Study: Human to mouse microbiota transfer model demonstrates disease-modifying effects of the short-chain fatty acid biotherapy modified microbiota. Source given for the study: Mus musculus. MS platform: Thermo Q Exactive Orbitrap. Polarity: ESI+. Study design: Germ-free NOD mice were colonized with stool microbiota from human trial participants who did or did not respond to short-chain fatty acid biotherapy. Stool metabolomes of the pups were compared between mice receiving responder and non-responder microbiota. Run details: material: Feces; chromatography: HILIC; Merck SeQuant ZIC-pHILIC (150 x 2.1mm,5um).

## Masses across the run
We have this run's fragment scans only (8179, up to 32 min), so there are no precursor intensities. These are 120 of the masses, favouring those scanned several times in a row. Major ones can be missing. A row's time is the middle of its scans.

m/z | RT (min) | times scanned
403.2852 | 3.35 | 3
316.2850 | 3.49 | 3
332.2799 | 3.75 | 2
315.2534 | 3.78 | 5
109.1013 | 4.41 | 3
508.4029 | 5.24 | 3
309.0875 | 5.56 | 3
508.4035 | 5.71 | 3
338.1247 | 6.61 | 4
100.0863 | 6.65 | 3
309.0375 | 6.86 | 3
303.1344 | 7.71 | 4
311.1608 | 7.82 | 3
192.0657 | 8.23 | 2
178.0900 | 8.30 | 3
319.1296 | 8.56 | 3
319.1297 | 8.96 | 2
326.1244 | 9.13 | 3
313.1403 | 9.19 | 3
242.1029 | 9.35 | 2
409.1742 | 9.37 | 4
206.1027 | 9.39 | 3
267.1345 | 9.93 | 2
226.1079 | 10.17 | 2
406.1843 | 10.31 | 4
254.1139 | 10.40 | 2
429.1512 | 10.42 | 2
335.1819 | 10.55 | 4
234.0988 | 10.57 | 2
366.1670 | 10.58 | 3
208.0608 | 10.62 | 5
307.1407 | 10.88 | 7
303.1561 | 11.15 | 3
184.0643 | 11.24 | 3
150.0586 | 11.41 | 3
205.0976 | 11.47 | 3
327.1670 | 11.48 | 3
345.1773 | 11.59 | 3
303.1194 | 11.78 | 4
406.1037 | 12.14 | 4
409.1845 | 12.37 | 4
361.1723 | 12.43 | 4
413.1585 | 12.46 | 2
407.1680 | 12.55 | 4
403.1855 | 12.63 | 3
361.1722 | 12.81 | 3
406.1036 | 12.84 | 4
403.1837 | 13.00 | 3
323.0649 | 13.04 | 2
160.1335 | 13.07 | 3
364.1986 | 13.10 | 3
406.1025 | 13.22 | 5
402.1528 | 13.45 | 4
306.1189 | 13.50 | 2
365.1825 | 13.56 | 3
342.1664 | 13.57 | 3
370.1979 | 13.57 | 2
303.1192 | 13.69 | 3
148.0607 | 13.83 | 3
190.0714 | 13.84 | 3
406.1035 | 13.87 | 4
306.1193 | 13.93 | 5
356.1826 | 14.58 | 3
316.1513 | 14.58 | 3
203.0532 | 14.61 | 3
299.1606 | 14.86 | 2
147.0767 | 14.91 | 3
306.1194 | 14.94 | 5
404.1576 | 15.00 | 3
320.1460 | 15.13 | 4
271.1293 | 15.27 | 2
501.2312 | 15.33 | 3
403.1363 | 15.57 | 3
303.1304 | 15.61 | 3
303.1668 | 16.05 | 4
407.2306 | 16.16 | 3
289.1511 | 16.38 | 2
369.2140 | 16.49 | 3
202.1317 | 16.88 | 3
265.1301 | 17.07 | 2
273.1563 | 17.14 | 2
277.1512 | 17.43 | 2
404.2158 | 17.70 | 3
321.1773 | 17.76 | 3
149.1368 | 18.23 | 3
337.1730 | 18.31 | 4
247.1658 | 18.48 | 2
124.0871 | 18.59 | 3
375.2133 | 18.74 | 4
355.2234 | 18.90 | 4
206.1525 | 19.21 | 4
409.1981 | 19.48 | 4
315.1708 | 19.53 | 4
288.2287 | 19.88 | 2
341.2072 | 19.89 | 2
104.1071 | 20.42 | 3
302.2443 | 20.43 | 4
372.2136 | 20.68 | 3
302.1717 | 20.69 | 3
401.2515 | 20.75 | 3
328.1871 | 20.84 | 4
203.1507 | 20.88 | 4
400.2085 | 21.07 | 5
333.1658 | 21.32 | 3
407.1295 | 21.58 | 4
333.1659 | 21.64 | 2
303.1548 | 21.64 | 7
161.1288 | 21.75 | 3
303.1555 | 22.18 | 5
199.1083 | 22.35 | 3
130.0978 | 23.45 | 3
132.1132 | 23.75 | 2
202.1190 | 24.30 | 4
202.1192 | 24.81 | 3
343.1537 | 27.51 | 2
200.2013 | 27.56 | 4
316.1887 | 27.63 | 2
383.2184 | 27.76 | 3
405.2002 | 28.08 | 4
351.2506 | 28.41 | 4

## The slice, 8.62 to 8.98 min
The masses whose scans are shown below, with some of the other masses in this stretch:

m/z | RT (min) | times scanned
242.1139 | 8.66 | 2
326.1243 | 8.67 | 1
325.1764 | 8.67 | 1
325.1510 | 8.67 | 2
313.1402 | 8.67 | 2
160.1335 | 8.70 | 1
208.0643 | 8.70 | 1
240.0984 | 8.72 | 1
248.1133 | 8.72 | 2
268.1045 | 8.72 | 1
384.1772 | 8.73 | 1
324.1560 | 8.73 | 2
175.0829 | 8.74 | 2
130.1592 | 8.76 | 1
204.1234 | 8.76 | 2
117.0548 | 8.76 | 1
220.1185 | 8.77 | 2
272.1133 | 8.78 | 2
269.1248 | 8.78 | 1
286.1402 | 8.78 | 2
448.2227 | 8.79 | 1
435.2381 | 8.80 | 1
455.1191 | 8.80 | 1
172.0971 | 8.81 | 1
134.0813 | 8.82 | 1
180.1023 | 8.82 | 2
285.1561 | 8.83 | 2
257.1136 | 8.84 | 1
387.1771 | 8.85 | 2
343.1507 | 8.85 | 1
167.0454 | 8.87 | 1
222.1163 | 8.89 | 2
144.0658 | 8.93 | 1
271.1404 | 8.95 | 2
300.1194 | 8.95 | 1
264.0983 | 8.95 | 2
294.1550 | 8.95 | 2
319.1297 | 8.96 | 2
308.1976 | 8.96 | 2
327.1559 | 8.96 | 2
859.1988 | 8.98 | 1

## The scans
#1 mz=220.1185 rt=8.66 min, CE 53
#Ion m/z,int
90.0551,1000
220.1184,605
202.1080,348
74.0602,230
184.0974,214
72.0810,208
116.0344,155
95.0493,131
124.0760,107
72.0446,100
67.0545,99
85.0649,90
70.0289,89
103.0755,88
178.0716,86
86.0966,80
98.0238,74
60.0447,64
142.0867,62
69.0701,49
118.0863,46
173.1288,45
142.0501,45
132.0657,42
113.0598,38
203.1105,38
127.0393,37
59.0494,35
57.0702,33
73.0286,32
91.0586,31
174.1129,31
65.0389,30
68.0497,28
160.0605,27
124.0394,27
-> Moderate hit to pantothenic acid, CC(C)(CO)C(O)C(=O)NCCC(=O)O; C9H17NO5 as [M+H]+. The formula is firmer than the structure. Belongs to Organic oxygen compounds > Organooxygen compounds.
Peak formulas, by exact mass: 57.0702 C4H9+ | 59.0494 C3H7O+ | 67.0545 C5H7+ | 69.0701 C5H9+ | 70.0289 C3H4NO+ | 72.0446 C3H6NO+ | 73.0286 C3H5O2+ | 85.0649 C5H9O+ | 86.0966 C5H12N+ | 90.0551 C3H8NO2+ | 95.0493 C6H7O+ | 98.0238 C4H4NO2+ | 103.0755 C5H11O2+ | 113.0598 C6H9O2+ | 116.0344 C4H6NO3+ | 124.0760 C7H10NO+ | 142.0867 C7H12NO2+ (C2H6O3 lost) | 174.1129 C8H16NO3+ (CH2O2 lost) | 184.0974 C9H14NO3+ (2 H2O lost) | 202.1080 C9H16NO4+ (H2O lost) | 220.1184 C9H18NO5+ precursor

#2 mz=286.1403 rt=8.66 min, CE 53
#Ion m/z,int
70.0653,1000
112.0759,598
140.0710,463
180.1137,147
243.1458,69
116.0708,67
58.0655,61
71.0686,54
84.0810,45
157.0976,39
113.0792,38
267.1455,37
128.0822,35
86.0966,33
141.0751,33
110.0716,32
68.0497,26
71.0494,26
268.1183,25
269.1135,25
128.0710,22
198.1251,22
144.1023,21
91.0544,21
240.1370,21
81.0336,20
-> Likely formula C12H19N3O5 ([M+H]+, ion C12H20N3O5+). Likely class: Carboxylic acids and derivatives.
Peak formulas, by exact mass: 58.0655 C3H8N+ | 70.0653 C4H8N+ | 84.0810 C5H10N+ | 112.0759 C6H10NO+ | 116.0708 C5H10NO2+ | 140.0710 C7H10NO2+ | 180.1137 C9H14N3O+
Ranked candidates for C12H19N3O5 [M+H]+: CC(=O)N1CCCC1C(=O)NC(CCC(N)=O)C(=O)O (in silico) 15% | other 85%

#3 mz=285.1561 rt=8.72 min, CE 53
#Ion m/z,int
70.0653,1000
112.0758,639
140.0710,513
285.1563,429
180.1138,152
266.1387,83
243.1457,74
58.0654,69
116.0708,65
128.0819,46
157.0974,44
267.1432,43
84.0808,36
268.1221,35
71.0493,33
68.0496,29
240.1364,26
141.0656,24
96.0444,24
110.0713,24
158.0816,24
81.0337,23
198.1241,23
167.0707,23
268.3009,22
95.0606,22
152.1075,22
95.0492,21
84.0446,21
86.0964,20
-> Likely formula C12H20N4O4 ([M+H]+, ion C12H21N4O4+).
Peak formulas, by exact mass: 58.0654 C3H8N+ | 70.0653 C4H8N+ | 112.0758 C6H10NO+ | 116.0708 C5H10NO2+ | 128.0819 C5H10N3O+ | 140.0710 C7H10NO2+ | 157.0974 C7H13N2O2+ | 180.1138 C9H14N3O+ | 243.1457 C10H19N4O3+ (C2H2O lost) | 285.1563 C12H21N4O4+ precursor

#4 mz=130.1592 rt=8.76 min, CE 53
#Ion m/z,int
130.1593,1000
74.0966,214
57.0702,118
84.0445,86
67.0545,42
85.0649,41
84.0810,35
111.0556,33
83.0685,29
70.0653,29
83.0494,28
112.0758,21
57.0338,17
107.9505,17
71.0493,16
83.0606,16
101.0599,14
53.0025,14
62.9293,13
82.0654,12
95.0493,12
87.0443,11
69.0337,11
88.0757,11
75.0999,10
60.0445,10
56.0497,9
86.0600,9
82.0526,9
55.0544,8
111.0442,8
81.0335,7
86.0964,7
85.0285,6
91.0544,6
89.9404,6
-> Ion formula C8H20N+; adduct and structure open. Likely class: Organonitrogen compounds.
Peak formulas, by exact mass: 57.0702 C4H9+ (C4H11N lost) | 74.0966 C4H12N+ (C4H8 lost) | 130.1593 C8H20N+ precursor

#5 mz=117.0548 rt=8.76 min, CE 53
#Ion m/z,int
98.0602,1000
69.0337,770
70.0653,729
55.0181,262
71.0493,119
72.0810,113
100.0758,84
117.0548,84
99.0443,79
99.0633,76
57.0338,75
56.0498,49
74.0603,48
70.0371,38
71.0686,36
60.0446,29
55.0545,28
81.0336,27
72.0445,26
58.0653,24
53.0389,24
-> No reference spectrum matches. No formula scored well. Losses from the precursor: CH2O2 to 71.0493. Small ions: 99.0443 C5H7O2+, 71.0493 C4H7O+, 69.0337 C4H5O+, 57.0338 C3H5O+, 55.0181 C3H3O+.

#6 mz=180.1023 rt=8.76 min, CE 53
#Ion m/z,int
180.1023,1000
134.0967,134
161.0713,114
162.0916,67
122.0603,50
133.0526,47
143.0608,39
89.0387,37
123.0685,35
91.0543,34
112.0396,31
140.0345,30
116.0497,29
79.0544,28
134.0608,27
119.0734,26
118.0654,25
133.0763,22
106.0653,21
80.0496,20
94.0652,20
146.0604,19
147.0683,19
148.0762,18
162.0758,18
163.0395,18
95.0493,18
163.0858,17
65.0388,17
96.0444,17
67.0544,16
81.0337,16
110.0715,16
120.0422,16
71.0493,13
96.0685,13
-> Likely formula C10H13NO2 ([M+H]+, ion C10H14NO2+).
Peak formulas, by exact mass: 65.0388 C5H5+ | 67.0544 C5H7+ | 71.0493 C4H7O+ | 79.0544 C6H7+ | 80.0496 C5H6N+ | 81.0337 C5H5O+ (C5H9NO lost) | 89.0387 C7H5+ (C3H9NO2 lost) | 91.0543 C7H7+ (C3H7NO2 lost) | 94.0652 C6H8N+ (C4H6O2 lost) | 95.0493 C6H7O+ (C4H7NO lost) | 96.0444 C5H6NO+ (C5H8O lost) | 106.0653 C7H8N+ (C3H6O2 lost) | 112.0396 C5H6NO2+ (C5H8 lost) | 116.0497 C8H6N+ | 118.0654 C8H8N+ (C2H6O2 lost) | 119.0734 C8H9N+• | 122.0603 C7H8NO+ (C3H6O lost) | 123.0685 C7H9NO+• | 133.0526 C8H7NO+• | 134.0608 C8H8NO+ (C2H6O lost) | 134.0967 C9H12N+ (CH2O2 lost) | 146.0604 C9H8NO+ | 147.0683 C9H9NO+• | 148.0762 C9H10NO+ (CH4O lost) | 162.0916 C10H12NO+ (H2O lost) | 180.1023 C10H14NO2+ precursor

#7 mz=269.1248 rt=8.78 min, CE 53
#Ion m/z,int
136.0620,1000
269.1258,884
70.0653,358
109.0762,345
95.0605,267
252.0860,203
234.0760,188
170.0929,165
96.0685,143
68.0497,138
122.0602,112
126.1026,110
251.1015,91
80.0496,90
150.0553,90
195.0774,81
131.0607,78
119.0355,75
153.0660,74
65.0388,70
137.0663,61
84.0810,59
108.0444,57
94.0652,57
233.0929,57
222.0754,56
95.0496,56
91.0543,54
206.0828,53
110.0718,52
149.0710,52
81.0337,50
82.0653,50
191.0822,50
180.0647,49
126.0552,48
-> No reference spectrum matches. No formula scored well. Small ions: 170.0929 C7H12N3O2+, 153.0660 C7H9N2O2+, 136.0620 C5H6N5+, 131.0607 C8H7N2+, 126.1026 C6H12N3+, 122.0602 C7H8NO+, 119.0355 C5H3N4+, 110.0718 C5H8N3+, 109.0762 C6H9N2+, 108.0444 C6H6NO+, 95.0605 C5H7N2+, 95.0496 C6H7O+, 94.0652 C6H8N+, 91.0543 C7H7+, 84.0810 C5H10N+, 82.0653 C5H8N+, 81.0337 C5H5O+, 80.0496 C5H6N+, 70.0653 C4H8N+, 68.0497 C4H6N+, 65.0388 C5H5+.

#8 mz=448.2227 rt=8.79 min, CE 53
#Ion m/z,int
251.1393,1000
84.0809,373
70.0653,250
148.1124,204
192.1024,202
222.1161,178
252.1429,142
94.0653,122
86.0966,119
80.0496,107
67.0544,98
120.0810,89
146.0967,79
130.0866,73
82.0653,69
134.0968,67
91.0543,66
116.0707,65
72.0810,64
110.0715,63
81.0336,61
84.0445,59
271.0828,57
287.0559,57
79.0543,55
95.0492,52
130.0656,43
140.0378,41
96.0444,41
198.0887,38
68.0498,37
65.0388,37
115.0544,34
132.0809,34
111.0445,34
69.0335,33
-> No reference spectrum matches. No formula scored well. Small ions: 148.1124 C10H14N+, 146.0967 C10H12N+, 134.0968 C9H12N+, 130.0866 C6H12NO2+, 120.0810 C8H10N+, 116.0707 C5H10NO2+, 110.0715 C5H8N3+, 95.0492 C6H7O+, 94.0653 C6H8N+, 91.0543 C7H7+, 86.0966 C5H12N+, 84.0809 C5H10N+, 84.0445 C4H6NO+, 82.0653 C5H8N+, 81.0336 C5H5O+, 80.0496 C5H6N+, 79.0543 C6H7+, 72.0810 C4H10N+, 70.0653 C4H8N+, 67.0544 C5H7+.

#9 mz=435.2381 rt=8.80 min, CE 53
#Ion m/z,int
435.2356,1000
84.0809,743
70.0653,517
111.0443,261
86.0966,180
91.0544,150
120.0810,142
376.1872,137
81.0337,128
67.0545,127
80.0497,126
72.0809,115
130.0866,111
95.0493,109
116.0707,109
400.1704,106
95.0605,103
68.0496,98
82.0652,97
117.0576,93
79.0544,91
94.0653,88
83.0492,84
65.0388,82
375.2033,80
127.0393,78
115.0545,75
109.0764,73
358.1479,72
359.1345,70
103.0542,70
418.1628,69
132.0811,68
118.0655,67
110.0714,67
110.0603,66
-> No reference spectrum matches. No formula scored well. Small ions: 132.0811 C9H10N+, 130.0866 C6H12NO2+, 127.0393 C6H7O3+, 120.0810 C8H10N+, 118.0655 C8H8N+, 116.0707 C5H10NO2+, 115.0545 C9H7+, 111.0443 C6H7O2+, 110.0714 C5H8N3+, 110.0603 C6H8NO+, 109.0764 C6H9N2+, 103.0542 C8H7+, 95.0605 C5H7N2+, 95.0493 C6H7O+, 94.0653 C6H8N+, 91.0544 C7H7+, 86.0966 C5H12N+, 84.0809 C5H10N+, 83.0492 C5H7O+, 82.0652 C5H8N+, 81.0337 C5H5O+, 80.0497 C5H6N+, 79.0544 C6H7+, 72.0809 C4H10N+, 70.0653 C4H8N+, 68.0496 C4H6N+, 67.0545 C5H7+, 65.0388 C5H5+.

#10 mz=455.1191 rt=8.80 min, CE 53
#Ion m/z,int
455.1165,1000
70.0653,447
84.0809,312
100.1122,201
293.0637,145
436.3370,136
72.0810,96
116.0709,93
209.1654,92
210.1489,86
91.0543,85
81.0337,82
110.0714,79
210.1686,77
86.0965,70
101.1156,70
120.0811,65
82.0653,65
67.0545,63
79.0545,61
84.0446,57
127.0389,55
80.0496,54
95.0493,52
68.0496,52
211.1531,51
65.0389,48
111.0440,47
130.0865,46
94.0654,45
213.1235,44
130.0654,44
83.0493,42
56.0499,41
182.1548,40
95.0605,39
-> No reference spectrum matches. Tentative formulas, best first: C14H24N4O11P+ 0.21. Small ions: 130.0865 C6H12NO2+, 130.0654 C9H8N+, 127.0389 C6H7O3+, 120.0811 C8H10N+, 116.0709 C5H10NO2+, 111.0440 C6H7O2+, 110.0714 C5H8N3+, 100.1122 C6H14N+, 95.0605 C5H7N2+, 95.0493 C6H7O+, 94.0654 C6H8N+, 91.0543 C7H7+, 86.0965 C5H12N+, 84.0809 C5H10N+, 84.0446 C4H6NO+, 83.0493 C5H7O+, 82.0653 C5H8N+, 81.0337 C5H5O+, 80.0496 C5H6N+, 79.0545 C6H7+, 72.0810 C4H10N+, 70.0653 C4H8N+, 68.0496 C4H6N+, 67.0545 C5H7+, 65.0389 C5H5+, 56.0499 C3H6N+. The spectrum may be mixed.

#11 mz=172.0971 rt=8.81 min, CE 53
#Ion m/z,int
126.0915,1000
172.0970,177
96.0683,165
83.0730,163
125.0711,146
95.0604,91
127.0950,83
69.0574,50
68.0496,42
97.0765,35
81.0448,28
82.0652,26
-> Likely formula C8H13NO3 ([M+H]+, ion C8H14NO3+).
Peak formulas, by exact mass: 68.0496 C4H6N+ | 126.0915 C7H12NO+ (CH2O2 lost) | 172.0970 C8H14NO3+ precursor

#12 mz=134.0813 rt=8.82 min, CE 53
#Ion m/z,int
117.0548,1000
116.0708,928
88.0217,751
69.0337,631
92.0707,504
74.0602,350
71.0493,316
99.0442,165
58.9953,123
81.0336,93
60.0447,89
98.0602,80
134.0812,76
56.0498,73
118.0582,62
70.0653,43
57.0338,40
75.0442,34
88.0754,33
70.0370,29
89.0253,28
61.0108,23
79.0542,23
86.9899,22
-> Ion formula C5H12NO3+; adduct and structure open.
Peak formulas, by exact mass: 56.0498 C3H6N+ (C2H6O3 lost) | 57.0338 C3H5O+ (C2H7NO2 lost) | 60.0447 C2H6NO+ (C3H6O2 lost) | 69.0337 C4H5O+ | 70.0653 C4H8N+ (CH2O2 + H2O lost) | 71.0493 C4H7O+ (CH5NO2 lost) | 74.0602 C3H8NO+ (C2H4O2 lost) | 81.0336 C5H5O+ (2 H2O + NH3 lost) | 92.0707 C3H10NO2+ (C2H2O lost) | 98.0602 C5H8NO+ (2 H2O lost) | 99.0442 C5H7O2+ (H2O + NH3 lost) | 116.0708 C5H10NO2+ (H2O lost) | 117.0548 C5H9O3+ (NH3 lost) | 134.0812 C5H12NO3+ precursor

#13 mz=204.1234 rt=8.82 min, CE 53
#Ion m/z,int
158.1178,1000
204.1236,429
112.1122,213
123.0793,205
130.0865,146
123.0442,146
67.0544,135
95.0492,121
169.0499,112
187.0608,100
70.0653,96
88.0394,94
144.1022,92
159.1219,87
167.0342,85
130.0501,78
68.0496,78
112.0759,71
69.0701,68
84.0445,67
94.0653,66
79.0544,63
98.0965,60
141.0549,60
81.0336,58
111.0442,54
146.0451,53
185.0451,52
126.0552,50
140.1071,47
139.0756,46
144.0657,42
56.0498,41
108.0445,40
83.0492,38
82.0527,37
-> Ion formula C9H18NO4+; adduct and structure open. Likely class: Carboxylic acids and derivatives. May be an in-source fragment.
Peak formulas, by exact mass: 56.0498 C3H6N+ | 67.0544 C5H7+ | 68.0496 C4H6N+ | 69.0701 C5H9+ | 70.0653 C4H8N+ | 79.0544 C6H7+ | 81.0336 C5H5O+ | 84.0445 C4H6NO+ | 88.0394 C3H6NO2+ | 94.0653 C6H8N+ | 95.0492 C6H7O+ | 98.0965 C6H12N+ | 108.0445 C6H6NO+ | 111.0442 C6H7O2+ | 112.0759 C6H10NO+ (C3H8O3 lost) | 112.1122 C7H14N+ (C2H4O4 lost) | 123.0442 C7H7O2+ | 126.0552 C6H8NO2+ | 130.0501 C5H8NO3+ (C4H10O lost) | 130.0865 C6H12NO2+ (C3H6O2 lost) | 139.0756 C8H11O2+ | 140.1071 C8H14NO+ (CH2O2 + H2O lost) | 141.0549 C7H9O3+ | 144.0657 C6H10NO3+ (C3H8O lost) | 144.1022 C7H14NO2+ (C2H4O2 lost) | 146.0451 C5H8NO4+ (C4H10 lost) | 158.1178 C8H16NO2+ (CH2O2 lost) | 204.1236 C9H18NO4+ precursor

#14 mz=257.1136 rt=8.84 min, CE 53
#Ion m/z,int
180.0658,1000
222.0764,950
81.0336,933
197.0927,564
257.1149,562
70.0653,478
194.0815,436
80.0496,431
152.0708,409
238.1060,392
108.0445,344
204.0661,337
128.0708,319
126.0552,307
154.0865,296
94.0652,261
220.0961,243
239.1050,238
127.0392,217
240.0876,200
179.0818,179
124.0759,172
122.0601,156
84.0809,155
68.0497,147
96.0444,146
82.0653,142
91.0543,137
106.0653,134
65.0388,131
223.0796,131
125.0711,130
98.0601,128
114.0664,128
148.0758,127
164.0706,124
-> Likely formula C11H16N2O5 ([M+H]+, ion C11H17N2O5+).
Peak formulas, by exact mass: 65.0388 C5H5+ | 68.0497 C4H6N+ | 70.0653 C4H8N+ | 80.0496 C5H6N+ | 81.0336 C5H5O+ | 82.0653 C5H8N+ | 84.0809 C5H10N+ | 91.0543 C7H7+ | 94.0652 C6H8N+ | 96.0444 C5H6NO+ | 98.0601 C5H8NO+ | 106.0653 C7H8N+ | 108.0445 C6H6NO+ | 122.0601 C7H8NO+ | 124.0759 C7H10NO+ | 125.0711 C6H9N2O+ | 126.0552 C6H8NO2+ | 127.0392 C6H7O3+ | 128.0708 C6H10NO2+ | 148.0758 C9H10NO+ | 152.0708 C8H10NO2+ | 154.0865 C8H12NO2+ | 164.0706 C9H10NO2+ (C2H7NO3 lost) | 179.0818 C9H11N2O2+ (C2H6O3 lost) | 180.0658 C9H10NO3+ (C2H7NO2 lost) | 194.0815 C10H12NO3+ (CH5NO2 lost) | 197.0927 C9H13N2O3+ (C2H4O2 lost) | 204.0661 C11H10NO3+ (2 H2O + NH3 lost) | 222.0764 C11H12NO4+ (H2O + NH3 lost) | 240.0876 C11H14NO5+ (NH3 lost) | 257.1149 C11H17N2O5+ precursor

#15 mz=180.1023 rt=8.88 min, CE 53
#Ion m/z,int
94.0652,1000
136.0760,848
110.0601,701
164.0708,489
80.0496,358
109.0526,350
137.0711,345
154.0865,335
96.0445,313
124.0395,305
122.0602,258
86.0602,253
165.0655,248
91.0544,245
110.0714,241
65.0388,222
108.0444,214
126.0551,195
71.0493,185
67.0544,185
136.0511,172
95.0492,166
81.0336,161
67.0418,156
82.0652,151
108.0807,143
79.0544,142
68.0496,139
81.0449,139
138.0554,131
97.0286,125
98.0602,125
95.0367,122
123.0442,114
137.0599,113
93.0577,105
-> Likely formula C10H13NO2 ([M+H]+, ion C10H14NO2+).
Peak formulas, by exact mass: 65.0388 C5H5+ | 67.0544 C5H7+ | 68.0496 C4H6N+ | 71.0493 C4H7O+ | 79.0544 C6H7+ | 80.0496 C5H6N+ | 81.0336 C5H5O+ (C5H9NO lost) | 82.0652 C5H8N+ (C5H6O2 lost) | 86.0602 C4H8NO+ (C6H6O lost) | 91.0544 C7H7+ (C3H7NO2 lost) | 93.0577 C6H7N+• | 94.0652 C6H8N+ (C4H6O2 lost) | 95.0367 C5H5NO+• | 95.0492 C6H7O+ (C4H7NO lost) | 96.0445 C5H6NO+ (C5H8O lost) | 97.0286 C5H5O2+ (C5H9N lost) | 98.0602 C5H8NO+ (C5H6O lost) | 108.0444 C6H6NO+ (C4H8O lost) | 108.0807 C7H10N+ (C3H4O2 lost) | 109.0526 C6H7NO+• | 110.0601 C6H8NO+ (C4H6O lost) | 122.0602 C7H8NO+ (C3H6O lost) | 123.0442 C7H7O2+ (C3H7N lost) | 124.0395 C6H6NO2+ (C4H8 lost) | 126.0551 C6H8NO2+ (C4H6 lost) | 136.0760 C8H10NO+ (C2H4O lost) | 137.0599 C8H9O2+ (C2H5N lost) | 138.0554 C7H8NO2+ (C3H6 lost) | 154.0865 C8H12NO2+ (C2H2 lost) | 164.0708 C9H10NO2+ (CH4 lost)

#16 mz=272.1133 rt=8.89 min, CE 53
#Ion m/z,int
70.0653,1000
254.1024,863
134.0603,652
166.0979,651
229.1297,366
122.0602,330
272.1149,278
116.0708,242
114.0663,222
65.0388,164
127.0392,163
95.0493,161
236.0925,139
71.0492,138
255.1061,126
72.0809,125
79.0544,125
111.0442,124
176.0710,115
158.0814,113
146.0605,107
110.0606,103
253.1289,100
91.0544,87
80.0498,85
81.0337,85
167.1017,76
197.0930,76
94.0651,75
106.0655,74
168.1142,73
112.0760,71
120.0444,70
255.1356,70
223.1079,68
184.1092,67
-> Best ion formula, uncertain: C12H18NO6+. This spectrum alone may not be enough to confirm it.
Peak formulas, by exact mass: 65.0388 C5H5+ | 70.0653 C4H8N+ | 71.0492 C4H7O+ | 72.0809 C4H10N+ | 79.0544 C6H7+ | 80.0498 C5H6N+ | 81.0337 C5H5O+ | 91.0544 C7H7+ | 94.0651 C6H8N+ | 95.0493 C6H7O+ | 106.0655 C7H8N+ | 110.0606 C6H8NO+ | 111.0442 C6H7O2+ | 112.0760 C6H10NO+ | 116.0708 C5H10NO2+ | 120.0444 C7H6NO+ | 122.0602 C7H8NO+ | 127.0392 C6H7O3+ | 134.0603 C8H8NO+ | 146.0605 C9H8NO+ | 158.0814 C7H12NO3+ | 176.0710 C10H10NO2+ | 236.0925 C12H14NO4+ (2 H2O lost) | 254.1024 C12H16NO5+ (H2O lost) | 272.1149 C12H18NO6+ precursor

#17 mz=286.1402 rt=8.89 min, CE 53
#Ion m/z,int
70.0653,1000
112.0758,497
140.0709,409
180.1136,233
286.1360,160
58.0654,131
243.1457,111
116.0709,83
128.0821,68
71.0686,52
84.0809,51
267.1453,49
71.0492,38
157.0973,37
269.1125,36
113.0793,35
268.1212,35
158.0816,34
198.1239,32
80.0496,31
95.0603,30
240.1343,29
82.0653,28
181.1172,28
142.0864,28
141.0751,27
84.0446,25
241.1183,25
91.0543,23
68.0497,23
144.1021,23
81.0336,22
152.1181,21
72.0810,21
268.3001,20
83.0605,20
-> Likely formula C12H19N3O5 ([M+H]+, ion C12H20N3O5+).
Peak formulas, by exact mass: 58.0654 C3H8N+ | 70.0653 C4H8N+ | 84.0809 C5H10N+ | 112.0758 C6H10NO+ | 116.0709 C5H10NO2+ | 128.0821 C5H10N3O+ | 140.0709 C7H10NO2+ | 180.1136 C9H14N3O+

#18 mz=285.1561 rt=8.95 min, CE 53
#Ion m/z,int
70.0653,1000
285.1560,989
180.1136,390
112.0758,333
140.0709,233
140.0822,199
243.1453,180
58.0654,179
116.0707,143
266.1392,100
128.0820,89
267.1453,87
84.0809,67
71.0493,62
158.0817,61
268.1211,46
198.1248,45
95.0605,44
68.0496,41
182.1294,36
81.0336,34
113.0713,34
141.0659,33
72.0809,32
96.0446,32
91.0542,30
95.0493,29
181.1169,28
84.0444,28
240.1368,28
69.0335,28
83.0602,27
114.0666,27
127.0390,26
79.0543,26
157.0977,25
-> Likely formula C12H20N4O4 ([M+H]+, ion C12H21N4O4+).
Peak formulas, by exact mass: 58.0654 C3H8N+ | 68.0496 C4H6N+ | 70.0653 C4H8N+ | 71.0493 C4H7O+ | 84.0809 C5H10N+ | 95.0605 C5H7N2+ | 112.0758 C6H10NO+ | 116.0707 C5H10NO2+ | 128.0820 C5H10N3O+ | 140.0709 C7H10NO2+ | 140.0822 C6H10N3O+ | 158.0817 C7H12NO3+ | 180.1136 C9H14N3O+ | 198.1248 C9H16N3O2+ (C3H5NO2 lost) | 243.1453 C10H19N4O3+ (C2H2O lost) | 267.1453 C12H19N4O3+ (H2O lost) | 285.1560 C12H21N4O4+ precursor

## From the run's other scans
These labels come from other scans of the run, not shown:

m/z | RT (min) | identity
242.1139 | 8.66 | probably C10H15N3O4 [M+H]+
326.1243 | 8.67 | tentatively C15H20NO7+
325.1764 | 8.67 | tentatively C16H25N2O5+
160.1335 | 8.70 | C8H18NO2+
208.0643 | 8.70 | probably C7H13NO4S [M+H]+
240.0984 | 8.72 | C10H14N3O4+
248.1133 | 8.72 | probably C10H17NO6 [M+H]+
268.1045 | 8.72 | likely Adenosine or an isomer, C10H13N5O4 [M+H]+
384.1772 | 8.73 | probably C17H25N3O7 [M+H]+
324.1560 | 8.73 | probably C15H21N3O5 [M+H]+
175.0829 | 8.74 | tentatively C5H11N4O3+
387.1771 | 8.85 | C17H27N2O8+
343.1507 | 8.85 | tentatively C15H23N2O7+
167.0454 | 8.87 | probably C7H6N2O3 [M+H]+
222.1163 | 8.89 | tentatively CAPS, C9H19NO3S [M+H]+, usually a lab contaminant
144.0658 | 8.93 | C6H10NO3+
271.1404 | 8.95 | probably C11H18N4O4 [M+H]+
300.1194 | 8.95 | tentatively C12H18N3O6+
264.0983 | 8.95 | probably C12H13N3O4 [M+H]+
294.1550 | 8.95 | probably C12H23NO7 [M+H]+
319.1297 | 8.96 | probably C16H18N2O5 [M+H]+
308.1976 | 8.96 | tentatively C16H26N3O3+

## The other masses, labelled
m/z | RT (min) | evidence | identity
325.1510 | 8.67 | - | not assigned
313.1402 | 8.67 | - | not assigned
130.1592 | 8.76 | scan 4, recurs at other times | C8H20N+ (perhaps background, or a peak's tail)
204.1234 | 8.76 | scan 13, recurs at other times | C9H18NO4+ (perhaps background, or a peak's tail)
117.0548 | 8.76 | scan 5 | not assigned
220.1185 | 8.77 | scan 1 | tentatively pantothenic acid or an isomer, C9H17NO5 [M+H]+
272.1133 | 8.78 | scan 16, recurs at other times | tentatively C12H18NO6+ (perhaps background, or a peak's tail)
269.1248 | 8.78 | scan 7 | not assigned
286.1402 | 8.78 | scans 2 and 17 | probably C12H19N3O5 [M+H]+
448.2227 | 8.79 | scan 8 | not assigned
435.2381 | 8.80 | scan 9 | not assigned
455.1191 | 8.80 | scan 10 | not assigned
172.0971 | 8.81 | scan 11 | probably C8H13NO3 [M+H]+
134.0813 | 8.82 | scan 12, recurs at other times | C5H12NO3+ (perhaps background, or a peak's tail)
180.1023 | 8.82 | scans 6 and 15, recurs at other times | probably C10H13NO2 [M+H]+ (perhaps background, or a peak's tail)
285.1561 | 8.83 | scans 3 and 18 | probably C12H20N4O4 [M+H]+
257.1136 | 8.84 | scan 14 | probably C11H16N2O5 [M+H]+
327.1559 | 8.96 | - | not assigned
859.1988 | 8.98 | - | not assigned